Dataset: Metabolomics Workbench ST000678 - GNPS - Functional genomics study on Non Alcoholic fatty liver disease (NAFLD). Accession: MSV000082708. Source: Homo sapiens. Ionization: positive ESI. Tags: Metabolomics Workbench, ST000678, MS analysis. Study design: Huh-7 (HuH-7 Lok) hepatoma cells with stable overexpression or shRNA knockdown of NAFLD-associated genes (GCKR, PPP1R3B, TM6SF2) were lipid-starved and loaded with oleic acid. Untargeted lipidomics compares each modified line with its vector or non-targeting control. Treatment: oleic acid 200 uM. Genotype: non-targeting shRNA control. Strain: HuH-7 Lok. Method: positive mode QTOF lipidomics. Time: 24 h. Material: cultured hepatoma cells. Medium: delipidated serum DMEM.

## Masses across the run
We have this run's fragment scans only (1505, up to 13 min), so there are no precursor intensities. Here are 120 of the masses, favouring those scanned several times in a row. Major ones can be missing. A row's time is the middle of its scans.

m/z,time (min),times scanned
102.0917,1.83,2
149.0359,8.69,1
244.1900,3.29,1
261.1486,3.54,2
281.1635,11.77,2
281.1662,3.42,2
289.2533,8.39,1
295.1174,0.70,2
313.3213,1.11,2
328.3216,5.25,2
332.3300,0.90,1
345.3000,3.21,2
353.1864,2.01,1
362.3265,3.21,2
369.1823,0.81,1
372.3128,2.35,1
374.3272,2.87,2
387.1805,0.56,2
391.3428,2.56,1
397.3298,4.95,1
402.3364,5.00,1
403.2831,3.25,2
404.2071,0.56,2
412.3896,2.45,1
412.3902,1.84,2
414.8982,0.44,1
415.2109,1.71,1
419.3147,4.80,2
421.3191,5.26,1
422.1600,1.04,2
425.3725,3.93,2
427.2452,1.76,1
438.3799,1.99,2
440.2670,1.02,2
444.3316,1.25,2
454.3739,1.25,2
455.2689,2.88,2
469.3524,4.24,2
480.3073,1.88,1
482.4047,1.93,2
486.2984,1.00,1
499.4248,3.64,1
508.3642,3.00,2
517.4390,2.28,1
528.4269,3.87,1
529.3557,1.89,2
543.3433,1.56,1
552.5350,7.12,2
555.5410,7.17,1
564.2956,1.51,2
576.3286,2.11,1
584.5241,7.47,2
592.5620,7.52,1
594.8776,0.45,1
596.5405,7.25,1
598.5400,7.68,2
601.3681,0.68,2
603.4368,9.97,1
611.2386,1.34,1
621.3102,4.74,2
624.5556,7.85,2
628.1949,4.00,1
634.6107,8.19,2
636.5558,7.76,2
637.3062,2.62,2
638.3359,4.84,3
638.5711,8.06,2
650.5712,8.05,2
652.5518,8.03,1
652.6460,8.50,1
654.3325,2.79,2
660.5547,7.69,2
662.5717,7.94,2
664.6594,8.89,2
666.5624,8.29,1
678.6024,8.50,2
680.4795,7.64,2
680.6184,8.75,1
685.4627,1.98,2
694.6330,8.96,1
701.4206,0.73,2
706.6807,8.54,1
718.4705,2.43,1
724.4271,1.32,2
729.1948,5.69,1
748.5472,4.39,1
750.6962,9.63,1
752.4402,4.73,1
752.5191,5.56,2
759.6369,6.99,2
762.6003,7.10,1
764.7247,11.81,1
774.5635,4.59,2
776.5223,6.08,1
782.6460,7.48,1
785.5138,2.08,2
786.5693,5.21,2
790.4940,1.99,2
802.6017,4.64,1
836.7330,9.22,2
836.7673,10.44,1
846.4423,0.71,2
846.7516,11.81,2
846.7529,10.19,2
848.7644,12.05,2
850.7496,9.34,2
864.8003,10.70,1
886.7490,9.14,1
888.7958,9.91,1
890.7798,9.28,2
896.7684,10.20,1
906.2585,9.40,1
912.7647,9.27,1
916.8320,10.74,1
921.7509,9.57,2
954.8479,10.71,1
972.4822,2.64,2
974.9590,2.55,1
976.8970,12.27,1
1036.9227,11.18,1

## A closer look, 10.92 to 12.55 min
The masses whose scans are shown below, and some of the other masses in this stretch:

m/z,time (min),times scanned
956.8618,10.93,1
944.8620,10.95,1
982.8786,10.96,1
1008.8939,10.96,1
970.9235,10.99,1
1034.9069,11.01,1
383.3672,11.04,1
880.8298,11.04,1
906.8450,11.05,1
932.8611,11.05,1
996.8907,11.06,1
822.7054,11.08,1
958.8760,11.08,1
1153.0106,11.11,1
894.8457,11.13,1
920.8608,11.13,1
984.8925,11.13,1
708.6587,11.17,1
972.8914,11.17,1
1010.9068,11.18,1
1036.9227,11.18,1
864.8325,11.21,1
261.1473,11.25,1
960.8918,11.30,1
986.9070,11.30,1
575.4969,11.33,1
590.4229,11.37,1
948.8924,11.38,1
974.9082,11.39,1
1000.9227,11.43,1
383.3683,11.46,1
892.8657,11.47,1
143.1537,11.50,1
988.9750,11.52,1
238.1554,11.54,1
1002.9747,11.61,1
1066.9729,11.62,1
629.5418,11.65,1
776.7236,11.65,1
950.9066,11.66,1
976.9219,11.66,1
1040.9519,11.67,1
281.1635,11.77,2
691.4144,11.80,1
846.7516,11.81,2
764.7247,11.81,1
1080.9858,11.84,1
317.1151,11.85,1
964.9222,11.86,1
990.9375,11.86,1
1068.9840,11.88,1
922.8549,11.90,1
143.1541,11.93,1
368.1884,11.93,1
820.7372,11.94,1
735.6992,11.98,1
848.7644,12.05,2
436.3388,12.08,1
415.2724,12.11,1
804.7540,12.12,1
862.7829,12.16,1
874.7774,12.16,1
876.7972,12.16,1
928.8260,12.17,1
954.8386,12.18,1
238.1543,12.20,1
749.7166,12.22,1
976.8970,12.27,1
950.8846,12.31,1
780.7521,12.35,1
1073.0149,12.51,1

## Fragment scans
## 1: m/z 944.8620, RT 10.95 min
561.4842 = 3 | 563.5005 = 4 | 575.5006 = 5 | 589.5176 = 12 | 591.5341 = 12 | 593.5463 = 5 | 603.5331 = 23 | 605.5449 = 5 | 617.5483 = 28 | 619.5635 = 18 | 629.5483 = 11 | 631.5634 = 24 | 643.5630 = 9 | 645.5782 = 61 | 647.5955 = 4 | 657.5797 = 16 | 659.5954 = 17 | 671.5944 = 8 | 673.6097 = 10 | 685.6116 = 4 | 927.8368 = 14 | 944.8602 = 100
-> triacylglycerol; TG 57:3; C60H110O6; [M+NH4]+. Only the total of carbons and double bonds is known.
Peak formulas, by exact mass:
  561.4842 = C36H65O4+
  563.5005 = C36H67O4+
  575.5006 = C37H67O4+
  589.5176 = C38H69O4+
  591.5341 = C38H71O4+
  593.5463 = C38H73O4+
  603.5331 = C39H71O4+
  617.5483 = C40H73O4+
  619.5635 = C40H75O4+
  629.5483 = C41H73O4+
  631.5634 = C41H75O4+
  643.5630 = C42H75O4+
  645.5782 = C42H77O4+
  647.5955 = C42H79O4+
  657.5797 = C43H77O4+
  659.5954 = C43H79O4+
  671.5944 = C44H79O4+
  673.6097 = C44H81O4+
  685.6116 = C45H81O4+
  927.8368 = C60H111O6+ (NH3 lost)
  944.8602 = C60H114NO6+ precursor

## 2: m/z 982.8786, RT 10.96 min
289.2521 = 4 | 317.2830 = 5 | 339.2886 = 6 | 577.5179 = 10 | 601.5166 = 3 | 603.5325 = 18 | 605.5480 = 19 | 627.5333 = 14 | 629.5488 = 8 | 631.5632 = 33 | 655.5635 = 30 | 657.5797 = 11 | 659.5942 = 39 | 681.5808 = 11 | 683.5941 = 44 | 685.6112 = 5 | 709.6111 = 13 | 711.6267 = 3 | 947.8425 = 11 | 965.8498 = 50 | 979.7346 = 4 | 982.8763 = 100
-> Lipid: TG 60:5 (C63H112O6, [M+NH4]+). Only the total of carbons and double bonds is known.
Peak formulas, by exact mass:
  289.2521 = C20H33O+
  317.2830 = C22H37O+
  339.2886 = C21H39O3+
  577.5179 = C37H69O4+
  601.5166 = C39H69O4+
  603.5325 = C39H71O4+
  605.5480 = C39H73O4+
  627.5333 = C41H71O4+
  629.5488 = C41H73O4+
  631.5632 = C41H75O4+
  655.5635 = C43H75O4+
  657.5797 = C43H77O4+
  659.5942 = C43H79O4+
  681.5808 = C45H77O4+
  683.5941 = C45H79O4+
  685.6112 = C45H81O4+
  709.6111 = C47H81O4+
  711.6267 = C47H83O4+
  947.8425 = C63H111O5+ (H2O + NH3 lost)
  965.8498 = C63H113O6+ (NH3 lost)
  982.8763 = C63H116NO6+ precursor

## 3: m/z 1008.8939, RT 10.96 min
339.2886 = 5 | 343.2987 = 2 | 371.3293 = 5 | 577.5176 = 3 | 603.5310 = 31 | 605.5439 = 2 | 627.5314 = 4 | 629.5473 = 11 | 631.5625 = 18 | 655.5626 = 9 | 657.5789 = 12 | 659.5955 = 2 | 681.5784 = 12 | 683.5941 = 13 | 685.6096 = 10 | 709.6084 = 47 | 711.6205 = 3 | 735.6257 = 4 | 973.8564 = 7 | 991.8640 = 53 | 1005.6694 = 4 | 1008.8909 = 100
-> [M+NH4]+ of TG 62:6, C65H114O6 (rule-based lipid annotation). Sum composition; the individual chains are not resolved.
Peak formulas, by exact mass:
  339.2886 = C21H39O3+
  343.2987 = C24H39O+
  371.3293 = C26H43O+
  577.5176 = C37H69O4+
  603.5310 = C39H71O4+
  627.5314 = C41H71O4+
  629.5473 = C41H73O4+
  631.5625 = C41H75O4+
  655.5626 = C43H75O4+
  657.5789 = C43H77O4+
  659.5955 = C43H79O4+
  681.5784 = C45H77O4+
  683.5941 = C45H79O4+
  685.6096 = C45H81O4+
  709.6084 = C47H81O4+
  735.6257 = C49H83O4+
  973.8564 = C65H113O5+ (H2O + NH3 lost)
  991.8640 = C65H115O6+ (NH3 lost)
  1008.8909 = C65H118NO6+ precursor

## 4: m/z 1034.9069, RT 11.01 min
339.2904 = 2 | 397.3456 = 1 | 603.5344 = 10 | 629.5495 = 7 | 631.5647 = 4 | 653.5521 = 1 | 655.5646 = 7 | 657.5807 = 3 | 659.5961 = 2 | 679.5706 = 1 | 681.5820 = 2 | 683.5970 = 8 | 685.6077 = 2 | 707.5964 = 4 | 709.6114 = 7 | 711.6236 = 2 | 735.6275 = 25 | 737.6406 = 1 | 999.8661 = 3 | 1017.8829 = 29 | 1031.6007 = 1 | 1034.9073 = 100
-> C67H120NO6+; most likely C67H116O6 as [M+NH4]+. No structure assigned. Class: Glycerolipids.
Peak formulas, by exact mass:
  339.2904 = C21H39O3+
  397.3456 = C28H45O+
  603.5344 = C39H71O4+
  629.5495 = C41H73O4+
  631.5647 = C41H75O4+
  653.5521 = C43H73O4+
  655.5646 = C43H75O4+
  657.5807 = C43H77O4+
  659.5961 = C43H79O4+
  679.5706 = C45H75O4+
  681.5820 = C45H77O4+
  683.5970 = C45H79O4+
  707.5964 = C47H79O4+
  709.6114 = C47H81O4+
  735.6275 = C49H83O4+
  1017.8829 = C67H117O6+ (NH3 lost)
  1034.9073 = C67H120NO6+ precursor

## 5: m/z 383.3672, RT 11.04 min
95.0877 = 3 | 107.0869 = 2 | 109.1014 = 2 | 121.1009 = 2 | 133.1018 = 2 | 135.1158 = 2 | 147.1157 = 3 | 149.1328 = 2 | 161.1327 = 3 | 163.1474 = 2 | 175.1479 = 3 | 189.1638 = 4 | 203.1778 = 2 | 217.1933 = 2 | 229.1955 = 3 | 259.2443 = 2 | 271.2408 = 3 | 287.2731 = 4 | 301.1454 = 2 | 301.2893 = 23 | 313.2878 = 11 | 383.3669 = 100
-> Composition C28H47+; not identified further. Class: Steroids and steroid derivatives.
Peak formulas, by exact mass:
  109.1014 = C8H13+
  121.1009 = C9H13+
  133.1018 = C10H13+
  135.1158 = C10H15+
  149.1328 = C11H17+
  161.1327 = C12H17+
  163.1474 = C12H19+
  175.1479 = C13H19+
  189.1638 = C14H21+
  229.1955 = C17H25+
  271.2408 = C20H31+
  287.2731 = C21H35+ (C7H12 lost)
  301.2893 = C22H37+ (C6H10 lost)
  313.2878 = C23H37+ (C5H10 lost)
  383.3669 = C28H47+ precursor

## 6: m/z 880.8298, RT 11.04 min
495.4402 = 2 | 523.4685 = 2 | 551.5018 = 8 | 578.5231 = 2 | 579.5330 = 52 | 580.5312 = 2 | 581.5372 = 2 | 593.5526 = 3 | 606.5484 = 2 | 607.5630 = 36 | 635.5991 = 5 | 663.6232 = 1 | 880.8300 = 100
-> Level 3: TG 52:0 | C55H106O6 | [M+NH4]+.
Peak formulas, by exact mass:
  551.5018 = C35H67O4+
  579.5330 = C37H71O4+
  580.5312 = C36H70NO4+
  593.5526 = C38H73O4+
  607.5630 = C39H75O4+
  635.5991 = C41H79O4+
  880.8300 = C55H110NO6+ precursor

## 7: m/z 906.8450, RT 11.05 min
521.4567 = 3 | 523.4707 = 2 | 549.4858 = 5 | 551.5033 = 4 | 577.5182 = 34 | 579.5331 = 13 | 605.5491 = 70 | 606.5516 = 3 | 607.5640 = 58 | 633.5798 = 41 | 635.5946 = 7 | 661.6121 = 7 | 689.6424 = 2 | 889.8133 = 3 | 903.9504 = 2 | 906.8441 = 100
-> triacylglycerol; TG 54:1; C57H108O6; [M+NH4]+.
Peak formulas, by exact mass:
  521.4567 = C33H61O4+
  549.4858 = C35H65O4+
  551.5033 = C35H67O4+
  577.5182 = C37H69O4+
  579.5331 = C37H71O4+
  605.5491 = C39H73O4+
  607.5640 = C39H75O4+
  633.5798 = C41H77O4+
  635.5946 = C41H79O4+
  661.6121 = C43H81O4+
  906.8441 = C57H112NO6+ precursor

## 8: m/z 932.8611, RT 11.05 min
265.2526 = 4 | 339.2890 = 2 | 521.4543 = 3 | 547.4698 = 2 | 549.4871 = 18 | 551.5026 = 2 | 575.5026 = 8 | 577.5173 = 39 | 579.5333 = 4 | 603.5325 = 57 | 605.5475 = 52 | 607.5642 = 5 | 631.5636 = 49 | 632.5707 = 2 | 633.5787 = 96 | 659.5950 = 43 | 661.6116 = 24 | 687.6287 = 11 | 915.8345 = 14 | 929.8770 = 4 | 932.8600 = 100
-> triacylglycerol; TG 56:2; C59H110O6; [M+NH4]+. Only the total of carbons and double bonds is known.
Peak formulas, by exact mass:
  549.4871 = C35H65O4+
  575.5026 = C37H67O4+
  577.5173 = C37H69O4+
  579.5333 = C37H71O4+
  603.5325 = C39H71O4+
  605.5475 = C39H73O4+
  607.5642 = C39H75O4+
  631.5636 = C41H75O4+
  633.5787 = C41H77O4+
  659.5950 = C43H79O4+
  661.6116 = C43H81O4+
  687.6287 = C45H83O4+
  915.8345 = C59H111O6+ (NH3 lost)
  932.8600 = C59H114NO6+ precursor

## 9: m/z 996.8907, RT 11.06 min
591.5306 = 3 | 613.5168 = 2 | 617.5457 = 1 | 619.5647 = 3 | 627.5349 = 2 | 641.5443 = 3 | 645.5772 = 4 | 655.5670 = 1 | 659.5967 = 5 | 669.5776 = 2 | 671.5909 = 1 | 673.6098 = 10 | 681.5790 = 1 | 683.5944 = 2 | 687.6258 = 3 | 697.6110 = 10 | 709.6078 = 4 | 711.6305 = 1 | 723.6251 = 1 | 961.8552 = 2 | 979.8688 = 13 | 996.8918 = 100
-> triacylglycerol; TG 61:5; C64H114O6; [M+NH4]+. Only the total of carbons and double bonds is known.
Peak formulas, by exact mass:
  591.5306 = C38H71O4+
  613.5168 = C40H69O4+
  619.5647 = C40H75O4+
  627.5349 = C41H71O4+
  645.5772 = C42H77O4+
  655.5670 = C43H75O4+
  659.5967 = C43H79O4+
  669.5776 = C44H77O4+
  673.6098 = C44H81O4+
  681.5790 = C45H77O4+
  683.5944 = C45H79O4+
  687.6258 = C45H83O4+
  697.6110 = C46H81O4+
  711.6305 = C47H83O4+
  723.6251 = C48H83O4+
  961.8552 = C64H113O5+ (H2O + NH3 lost)
  979.8688 = C64H115O6+ (NH3 lost)
  996.8918 = C64H118NO6+ precursor

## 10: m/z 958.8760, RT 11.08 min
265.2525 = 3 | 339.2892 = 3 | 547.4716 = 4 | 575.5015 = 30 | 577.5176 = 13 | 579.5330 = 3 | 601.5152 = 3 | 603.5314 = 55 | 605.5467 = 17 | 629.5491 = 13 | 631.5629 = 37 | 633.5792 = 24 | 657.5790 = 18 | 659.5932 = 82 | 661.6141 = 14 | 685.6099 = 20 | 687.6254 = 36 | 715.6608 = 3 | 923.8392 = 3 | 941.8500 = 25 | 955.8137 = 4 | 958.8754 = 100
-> triacylglycerol; TG 58:3; C61H112O6; [M+NH4]+. Only the total of carbons and double bonds is known.
Peak formulas, by exact mass:
  339.2892 = C21H39O3+
  547.4716 = C35H63O4+
  575.5015 = C37H67O4+
  577.5176 = C37H69O4+
  603.5314 = C39H71O4+
  605.5467 = C39H73O4+
  629.5491 = C41H73O4+
  631.5629 = C41H75O4+
  633.5792 = C41H77O4+
  657.5790 = C43H77O4+
  659.5932 = C43H79O4+
  661.6141 = C43H81O4+
  685.6099 = C45H81O4+
  687.6254 = C45H83O4+
  941.8500 = C61H113O6+ (NH3 lost)
  958.8754 = C61H116NO6+ precursor

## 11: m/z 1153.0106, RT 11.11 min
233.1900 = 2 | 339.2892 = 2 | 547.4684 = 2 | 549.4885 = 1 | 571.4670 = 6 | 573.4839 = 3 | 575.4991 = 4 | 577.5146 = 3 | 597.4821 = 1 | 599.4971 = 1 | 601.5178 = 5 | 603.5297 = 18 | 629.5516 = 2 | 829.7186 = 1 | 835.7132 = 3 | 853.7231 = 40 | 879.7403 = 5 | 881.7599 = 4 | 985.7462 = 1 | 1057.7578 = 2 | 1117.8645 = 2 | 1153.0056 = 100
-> Ion formula probably C71H135NNaO8+. This ion alone may not settle the call.
Peak formulas, by exact mass:
  835.7132 = C53H96NaO5+
  853.7231 = C53H98NaO6+
  879.7403 = C55H100NaO6+
  881.7599 = C55H102NaO6+
  1153.0056 = C71H135NNaO8+ precursor

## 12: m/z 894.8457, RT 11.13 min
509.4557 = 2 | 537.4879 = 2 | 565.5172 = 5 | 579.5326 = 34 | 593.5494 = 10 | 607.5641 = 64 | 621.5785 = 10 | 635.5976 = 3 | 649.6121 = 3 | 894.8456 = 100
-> Lipid: TG 53:0 (C56H108O6, [M+NH4]+). Only the total of carbons and double bonds is known.
Peak formulas, by exact mass:
  565.5172 = C36H69O4+
  579.5326 = C37H71O4+
  593.5494 = C38H73O4+
  607.5641 = C39H75O4+
  621.5785 = C40H77O4+
  635.5976 = C41H79O4+
  649.6121 = C42H81O4+
  894.8456 = C56H112NO6+ precursor

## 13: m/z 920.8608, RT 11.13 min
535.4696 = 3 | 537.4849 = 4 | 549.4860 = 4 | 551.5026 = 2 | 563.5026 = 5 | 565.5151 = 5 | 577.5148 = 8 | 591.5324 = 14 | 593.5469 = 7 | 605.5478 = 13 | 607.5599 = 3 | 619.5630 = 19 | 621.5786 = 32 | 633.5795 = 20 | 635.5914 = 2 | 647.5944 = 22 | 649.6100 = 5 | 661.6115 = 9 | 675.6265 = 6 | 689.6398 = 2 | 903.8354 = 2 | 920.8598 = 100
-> Level 3: TG 55:1 | C58H110O6 | [M+NH4]+. Only the total of carbons and double bonds is known.
Peak formulas, by exact mass:
  535.4696 = C34H63O4+
  537.4849 = C34H65O4+
  549.4860 = C35H65O4+
  551.5026 = C35H67O4+
  563.5026 = C36H67O4+
  591.5324 = C38H71O4+
  593.5469 = C38H73O4+
  605.5478 = C39H73O4+
  619.5630 = C40H75O4+
  621.5786 = C40H77O4+
  633.5795 = C41H77O4+
  647.5944 = C42H79O4+
  649.6100 = C42H81O4+
  661.6115 = C43H81O4+
  675.6265 = C44H83O4+
  689.6398 = C45H85O4+
  903.8354 = C58H111O6+ (NH3 lost)
  920.8598 = C58H114NO6+ precursor

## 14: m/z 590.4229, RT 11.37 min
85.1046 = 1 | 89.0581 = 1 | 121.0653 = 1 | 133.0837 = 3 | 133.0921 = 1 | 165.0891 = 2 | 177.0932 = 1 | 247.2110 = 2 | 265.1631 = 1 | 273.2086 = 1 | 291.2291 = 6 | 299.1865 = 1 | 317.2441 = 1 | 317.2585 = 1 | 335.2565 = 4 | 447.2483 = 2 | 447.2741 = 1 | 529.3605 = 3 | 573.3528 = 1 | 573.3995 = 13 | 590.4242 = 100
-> Neutral losses: NH3 to 573.3995. Fragments with one fitting formula: 121.0653 C8H9O+.

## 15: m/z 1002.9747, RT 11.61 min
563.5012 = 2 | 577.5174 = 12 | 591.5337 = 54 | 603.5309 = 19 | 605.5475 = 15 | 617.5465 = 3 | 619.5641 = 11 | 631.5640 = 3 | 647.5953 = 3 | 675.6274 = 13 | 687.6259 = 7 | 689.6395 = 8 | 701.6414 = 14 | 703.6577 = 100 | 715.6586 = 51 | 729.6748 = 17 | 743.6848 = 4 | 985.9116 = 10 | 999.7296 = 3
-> C65H128NO5+; most likely C65H124O5 as [M+NH4]+. No structure assigned.
Peak formulas, by exact mass:
  577.5174 = C37H69O4+
  591.5337 = C38H71O4+
  605.5475 = C39H73O4+
  619.5641 = C40H75O4+
  675.6274 = C44H83O4+
  703.6577 = C46H87O4+

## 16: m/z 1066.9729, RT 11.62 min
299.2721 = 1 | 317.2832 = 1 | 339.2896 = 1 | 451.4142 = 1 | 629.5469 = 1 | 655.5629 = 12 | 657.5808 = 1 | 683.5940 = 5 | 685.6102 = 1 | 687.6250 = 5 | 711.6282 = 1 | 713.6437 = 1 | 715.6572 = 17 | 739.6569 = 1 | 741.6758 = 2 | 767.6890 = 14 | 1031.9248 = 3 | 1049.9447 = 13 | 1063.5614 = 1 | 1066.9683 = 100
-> C69H128NO6+; most likely C69H124O6 as [M+NH4]+. No structure assigned. Class: Glycerolipids.
Peak formulas, by exact mass:
  317.2832 = C22H37O+
  655.5629 = C43H75O4+
  657.5808 = C43H77O4+
  683.5940 = C45H79O4+
  685.6102 = C45H81O4+
  687.6250 = C45H83O4+
  711.6282 = C47H83O4+
  713.6437 = C47H85O4+
  715.6572 = C47H87O4+
  739.6569 = C49H87O4+
  741.6758 = C49H89O4+
  767.6890 = C51H91O4+
  1049.9447 = C69H125O6+ (NH3 lost)
  1066.9683 = C69H128NO6+ precursor

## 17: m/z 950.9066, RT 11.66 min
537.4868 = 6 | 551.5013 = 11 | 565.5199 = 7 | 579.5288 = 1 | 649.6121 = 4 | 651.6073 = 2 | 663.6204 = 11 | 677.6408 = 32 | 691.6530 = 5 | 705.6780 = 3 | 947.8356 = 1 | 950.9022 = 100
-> Precursor ion composition C60H120NO6+; no structure assigned.
Peak formulas, by exact mass:
  537.4868 = C34H65O4+
  551.5013 = C35H67O4+
  565.5199 = C36H69O4+
  649.6121 = C42H81O4+
  677.6408 = C44H85O4+
  705.6780 = C46H89O4+
  950.9022 = C60H120NO6+ precursor

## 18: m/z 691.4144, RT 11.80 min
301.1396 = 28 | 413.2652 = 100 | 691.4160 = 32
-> Ion formula probably C40H60NaO8+. This scan alone may not settle the call.
Peak formulas, by exact mass:
  301.1396 = C16H22NaO4+
  413.2652 = C24H38NaO4+
  691.4160 = C40H60NaO8+ precursor

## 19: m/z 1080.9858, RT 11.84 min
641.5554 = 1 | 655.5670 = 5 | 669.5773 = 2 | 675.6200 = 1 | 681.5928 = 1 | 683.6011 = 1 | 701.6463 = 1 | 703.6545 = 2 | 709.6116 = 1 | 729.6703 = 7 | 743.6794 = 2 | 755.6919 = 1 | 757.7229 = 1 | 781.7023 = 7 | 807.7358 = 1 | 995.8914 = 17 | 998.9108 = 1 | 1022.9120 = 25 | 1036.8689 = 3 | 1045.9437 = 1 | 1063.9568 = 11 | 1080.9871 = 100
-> Ion formula probably C70H130NO6+.
Peak formulas, by exact mass:
  655.5670 = C43H75O4+
  669.5773 = C44H77O4+
  701.6463 = C46H85O4+
  781.7023 = C52H93O4+
  995.8914 = C64H117NO6+•
  1022.9120 = C66H120NO6+ (C4H10 lost)
  1063.9568 = C70H127O6+ (NH3 lost)
  1080.9871 = C70H130NO6+ precursor

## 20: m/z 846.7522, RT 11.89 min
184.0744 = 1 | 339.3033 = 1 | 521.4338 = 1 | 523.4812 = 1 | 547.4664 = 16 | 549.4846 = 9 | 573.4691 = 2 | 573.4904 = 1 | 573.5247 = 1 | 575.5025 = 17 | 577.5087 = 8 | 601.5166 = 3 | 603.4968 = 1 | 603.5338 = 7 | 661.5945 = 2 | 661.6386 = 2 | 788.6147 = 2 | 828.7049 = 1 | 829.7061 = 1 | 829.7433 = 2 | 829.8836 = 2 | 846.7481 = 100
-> Composition C53H100NO6+; not identified further. Class: Glycerolipids.
Peak formulas, by exact mass:
  339.3033 = C25H39+
  549.4846 = C35H65O4+
  573.4904 = C37H65O4+
  575.5025 = C37H67O4+
  577.5087 = C36H67NO4+•
  601.5166 = C39H69O4+
  603.5338 = C39H71O4+
  846.7481 = C53H100NO6+ precursor

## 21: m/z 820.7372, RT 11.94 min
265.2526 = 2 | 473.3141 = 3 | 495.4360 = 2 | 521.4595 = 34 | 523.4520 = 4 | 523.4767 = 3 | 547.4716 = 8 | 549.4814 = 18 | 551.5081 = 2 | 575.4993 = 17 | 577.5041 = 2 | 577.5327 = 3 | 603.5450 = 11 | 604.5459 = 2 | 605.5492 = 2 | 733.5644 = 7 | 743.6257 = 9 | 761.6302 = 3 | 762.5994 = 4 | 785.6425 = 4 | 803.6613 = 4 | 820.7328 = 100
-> Composition C51H98NO6+; not identified further.

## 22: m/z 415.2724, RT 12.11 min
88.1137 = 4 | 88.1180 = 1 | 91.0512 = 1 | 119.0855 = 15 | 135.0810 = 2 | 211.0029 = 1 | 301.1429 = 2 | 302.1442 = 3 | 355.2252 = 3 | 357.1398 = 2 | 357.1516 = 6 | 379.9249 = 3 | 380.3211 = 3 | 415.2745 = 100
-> Fragments with one fitting formula: 135.0810 C9H11O+, 119.0855 C9H11+.

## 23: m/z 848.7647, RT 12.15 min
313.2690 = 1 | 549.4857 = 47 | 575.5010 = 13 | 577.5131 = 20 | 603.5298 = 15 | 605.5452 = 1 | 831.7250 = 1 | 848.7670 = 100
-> [M+NH4]+ of TG 50:2, C53H98O6 (rule-based lipid annotation).
Peak formulas, by exact mass:
  549.4857 = C35H65O4+
  575.5010 = C37H67O4+
  848.7670 = C53H102NO6+ precursor

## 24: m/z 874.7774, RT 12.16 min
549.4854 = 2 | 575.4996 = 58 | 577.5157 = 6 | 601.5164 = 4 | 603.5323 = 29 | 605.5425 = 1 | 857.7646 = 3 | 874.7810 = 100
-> C55H104NO6+; most likely C55H100O6 as [M+NH4]+. No structure assigned. Class: Glycerolipids.
Peak formulas, by exact mass:
  575.4996 = C37H67O4+
  577.5157 = C37H69O4+
  601.5164 = C39H69O4+
  603.5323 = C39H71O4+
  857.7646 = C55H101O6+ (NH3 lost)
  874.7810 = C55H104NO6+ precursor

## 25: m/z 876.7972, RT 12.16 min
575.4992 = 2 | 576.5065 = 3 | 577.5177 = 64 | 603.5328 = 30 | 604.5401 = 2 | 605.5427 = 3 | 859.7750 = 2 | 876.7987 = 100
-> Level 3: TG 52:2 | C55H102O6 | [M+NH4]+.
Peak formulas, by exact mass:
  577.5177 = C37H69O4+
  603.5328 = C39H71O4+
  876.7987 = C55H106NO6+ precursor

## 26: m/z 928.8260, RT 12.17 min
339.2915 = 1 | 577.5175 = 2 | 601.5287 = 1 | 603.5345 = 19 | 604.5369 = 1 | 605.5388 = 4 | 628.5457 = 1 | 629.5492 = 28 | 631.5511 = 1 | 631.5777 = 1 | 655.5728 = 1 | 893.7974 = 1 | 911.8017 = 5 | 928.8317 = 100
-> [M+NH4]+ of TG 56:4, C59H106O6 (rule-based lipid annotation).
Peak formulas, by exact mass:
  577.5175 = C37H69O4+
  603.5345 = C39H71O4+
  629.5492 = C41H73O4+
  911.8017 = C59H107O6+ (NH3 lost)
  928.8317 = C59H110NO6+ precursor

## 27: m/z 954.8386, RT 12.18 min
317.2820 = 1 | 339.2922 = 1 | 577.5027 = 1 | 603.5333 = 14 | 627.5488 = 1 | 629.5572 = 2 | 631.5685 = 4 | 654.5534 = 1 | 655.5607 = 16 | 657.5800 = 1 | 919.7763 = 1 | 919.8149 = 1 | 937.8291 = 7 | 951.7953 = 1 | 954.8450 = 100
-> Composition C61H112NO6+; not identified further.

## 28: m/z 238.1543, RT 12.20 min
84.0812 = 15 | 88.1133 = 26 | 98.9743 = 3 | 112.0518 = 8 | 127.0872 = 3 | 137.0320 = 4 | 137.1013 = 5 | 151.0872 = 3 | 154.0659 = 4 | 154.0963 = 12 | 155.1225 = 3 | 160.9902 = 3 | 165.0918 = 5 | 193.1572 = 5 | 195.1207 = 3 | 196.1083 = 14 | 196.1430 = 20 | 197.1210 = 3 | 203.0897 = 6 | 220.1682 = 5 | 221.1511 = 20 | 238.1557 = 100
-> Neutral losses: C2H2O to 196.1430, C3H6 to 196.1083. Fragments with one fitting formula: 127.0872 C6H11N2O+, 84.0812 C5H10N+. Commonly read as 84.0812 (lysine or pipecolate immonium), though other structures fit.

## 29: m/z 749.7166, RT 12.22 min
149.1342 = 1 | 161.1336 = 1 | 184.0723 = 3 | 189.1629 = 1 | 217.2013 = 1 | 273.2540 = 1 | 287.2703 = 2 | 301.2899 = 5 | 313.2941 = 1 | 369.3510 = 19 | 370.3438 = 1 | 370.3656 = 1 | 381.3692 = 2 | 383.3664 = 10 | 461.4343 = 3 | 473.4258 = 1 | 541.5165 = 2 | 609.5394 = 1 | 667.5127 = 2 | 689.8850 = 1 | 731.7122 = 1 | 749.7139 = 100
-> Tentatively SE 28:1/24:1, CCCCCCCCC=CCCCCCCCCCCCCCC(=O)OC1CCC2(C)C(=CCC3C2CCC2(C)C(C(C)CCC(C)C(C)C)CCC32)C1 or a related isomer (C52H92O2, [M+H]+).
Peak formulas, by exact mass:
  161.1336 = C12H17+
  189.1629 = C14H21+
  301.2899 = C22H37+
  369.3510 = C27H45+
  383.3664 = C28H47+
  461.4343 = C31H57O2+
  749.7139 = C52H93O2+ precursor
Possible structures for C52H92O2 [M+H]+ (probability):
  SE 28:1/24:1, CCCCCCCCC=CCCCCCCCCCCCCCC(=O)OC1CCC2(C)C(=CCC3C2CCC2(C)C(C(C)CCC(C)C(C)C)CCC32)C1 (25%)
  CCCCCCCCCCCCCCCCCCCCCCCC(=O)OC1CCC2(C)C(=CCC3C2CCC2(C)C(C(C)C=CC(C)C(C)C)CCC32)C1 (16%)
  CCCCCCCCCCCC=CCCCCCCCCCC(=O)OC1CCC2(C)C(=CCC3C2CCC2(C)C(C(C)CCC(CC)C(C)C)CCC32)C1 (6%)
  CCCCCCCCCCCCCCCCCCCCCCC(=O)OC1CCC2(C)C(=CCC3C2CCC2(C)C(C(C)C=CC(CC)C(C)C)CCC32)C1 (6%)
  other (47%)

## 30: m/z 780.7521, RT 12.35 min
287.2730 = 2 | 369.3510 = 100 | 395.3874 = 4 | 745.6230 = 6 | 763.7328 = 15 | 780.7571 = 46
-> Probably CE 26:1, C53H94O2, as [M+NH4]+.
Peak formulas, by exact mass:
  369.3510 = C27H45+
  395.3874 = C26H51O2+
  763.7328 = C53H95O2+ (NH3 lost)
  780.7571 = C53H98NO2+ precursor

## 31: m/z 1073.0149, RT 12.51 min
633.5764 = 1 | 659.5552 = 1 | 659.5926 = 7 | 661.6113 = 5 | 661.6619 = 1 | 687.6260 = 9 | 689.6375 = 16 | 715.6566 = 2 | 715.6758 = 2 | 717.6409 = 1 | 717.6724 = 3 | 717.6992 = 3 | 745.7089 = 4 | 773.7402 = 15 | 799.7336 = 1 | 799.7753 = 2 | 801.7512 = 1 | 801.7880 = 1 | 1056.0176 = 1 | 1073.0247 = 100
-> Composition C69H134NO6+; not identified further. Class: Glycerolipids.
Peak formulas, by exact mass:
  661.6113 = C43H81O4+
  687.6260 = C45H83O4+
  715.6566 = C47H87O4+
  717.6409 = C46H85O5+
  717.6724 = C47H89O4+
  745.7089 = C49H93O4+
  773.7402 = C51H97O4+
  799.7753 = C50H103O6+
  1073.0247 = C69H134NO6+ precursor

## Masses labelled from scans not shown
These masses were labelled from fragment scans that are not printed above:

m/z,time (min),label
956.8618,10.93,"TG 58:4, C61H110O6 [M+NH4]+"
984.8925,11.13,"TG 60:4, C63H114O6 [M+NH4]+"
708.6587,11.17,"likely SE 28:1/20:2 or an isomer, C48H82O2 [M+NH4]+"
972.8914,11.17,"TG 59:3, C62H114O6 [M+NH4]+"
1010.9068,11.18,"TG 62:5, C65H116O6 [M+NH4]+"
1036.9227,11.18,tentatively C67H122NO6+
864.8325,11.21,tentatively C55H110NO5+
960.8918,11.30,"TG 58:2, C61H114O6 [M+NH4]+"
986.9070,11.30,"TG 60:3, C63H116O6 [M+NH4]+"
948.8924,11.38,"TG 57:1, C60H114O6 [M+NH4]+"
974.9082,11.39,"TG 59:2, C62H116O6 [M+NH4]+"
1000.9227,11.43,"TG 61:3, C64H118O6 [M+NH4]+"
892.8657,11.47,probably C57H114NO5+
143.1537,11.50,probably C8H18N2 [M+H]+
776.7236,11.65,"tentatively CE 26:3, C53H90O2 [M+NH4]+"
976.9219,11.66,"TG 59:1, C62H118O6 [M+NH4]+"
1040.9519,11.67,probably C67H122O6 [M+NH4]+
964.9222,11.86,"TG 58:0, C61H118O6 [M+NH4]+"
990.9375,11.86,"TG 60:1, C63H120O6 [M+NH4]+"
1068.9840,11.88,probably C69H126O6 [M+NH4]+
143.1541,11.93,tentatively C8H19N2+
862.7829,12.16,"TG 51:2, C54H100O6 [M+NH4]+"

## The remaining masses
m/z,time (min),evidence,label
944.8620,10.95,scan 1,"TG 57:3, C60H110O6 [M+NH4]+"
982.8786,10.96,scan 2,"TG 60:5, C63H112O6 [M+NH4]+"
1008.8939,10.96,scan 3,"TG 62:6, C65H114O6 [M+NH4]+"
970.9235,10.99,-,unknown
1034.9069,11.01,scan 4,probably C67H116O6 [M+NH4]+
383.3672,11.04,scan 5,C28H47+
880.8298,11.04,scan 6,"TG 52:0, C55H106O6 [M+NH4]+"
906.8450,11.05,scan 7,"TG 54:1, C57H108O6 [M+NH4]+"
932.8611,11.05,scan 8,"TG 56:2, C59H110O6 [M+NH4]+"
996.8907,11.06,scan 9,"TG 61:5, C64H114O6 [M+NH4]+"
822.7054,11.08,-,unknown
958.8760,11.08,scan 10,"TG 58:3, C61H112O6 [M+NH4]+"
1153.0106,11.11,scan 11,tentatively C71H135NNaO8+
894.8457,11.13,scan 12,"TG 53:0, C56H108O6 [M+NH4]+"
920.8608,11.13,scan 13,"TG 55:1, C58H110O6 [M+NH4]+"
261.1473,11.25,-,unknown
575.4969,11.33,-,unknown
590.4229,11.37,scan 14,unknown
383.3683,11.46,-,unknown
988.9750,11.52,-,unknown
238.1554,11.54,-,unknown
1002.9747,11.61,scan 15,probably C65H124O5 [M+NH4]+
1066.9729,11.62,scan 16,probably C69H124O6 [M+NH4]+
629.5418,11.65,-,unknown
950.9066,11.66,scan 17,C60H120NO6+
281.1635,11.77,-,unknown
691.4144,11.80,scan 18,tentatively C40H60NaO8+
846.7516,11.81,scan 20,C53H100NO6+
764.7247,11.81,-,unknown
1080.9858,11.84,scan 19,tentatively C70H130NO6+
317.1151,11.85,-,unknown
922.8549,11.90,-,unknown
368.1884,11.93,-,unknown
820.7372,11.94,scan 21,probably C51H98NO6+
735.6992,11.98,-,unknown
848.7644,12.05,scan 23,"TG 50:2, C53H98O6 [M+NH4]+"
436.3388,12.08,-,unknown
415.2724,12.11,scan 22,unknown
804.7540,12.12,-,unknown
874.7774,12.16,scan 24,probably C55H100O6 [M+NH4]+
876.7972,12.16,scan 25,"TG 52:2, C55H102O6 [M+NH4]+"
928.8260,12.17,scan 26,"TG 56:4, C59H106O6 [M+NH4]+"
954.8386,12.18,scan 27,probably C61H112NO6+
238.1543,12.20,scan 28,unknown
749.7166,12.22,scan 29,"tentatively SE 28:1/24:1 or an isomer, C52H92O2 [M+H]+"
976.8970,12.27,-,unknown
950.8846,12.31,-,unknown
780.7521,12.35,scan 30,"likely CE 26:1, C53H94O2 [M+NH4]+"
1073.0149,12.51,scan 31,C69H134NO6+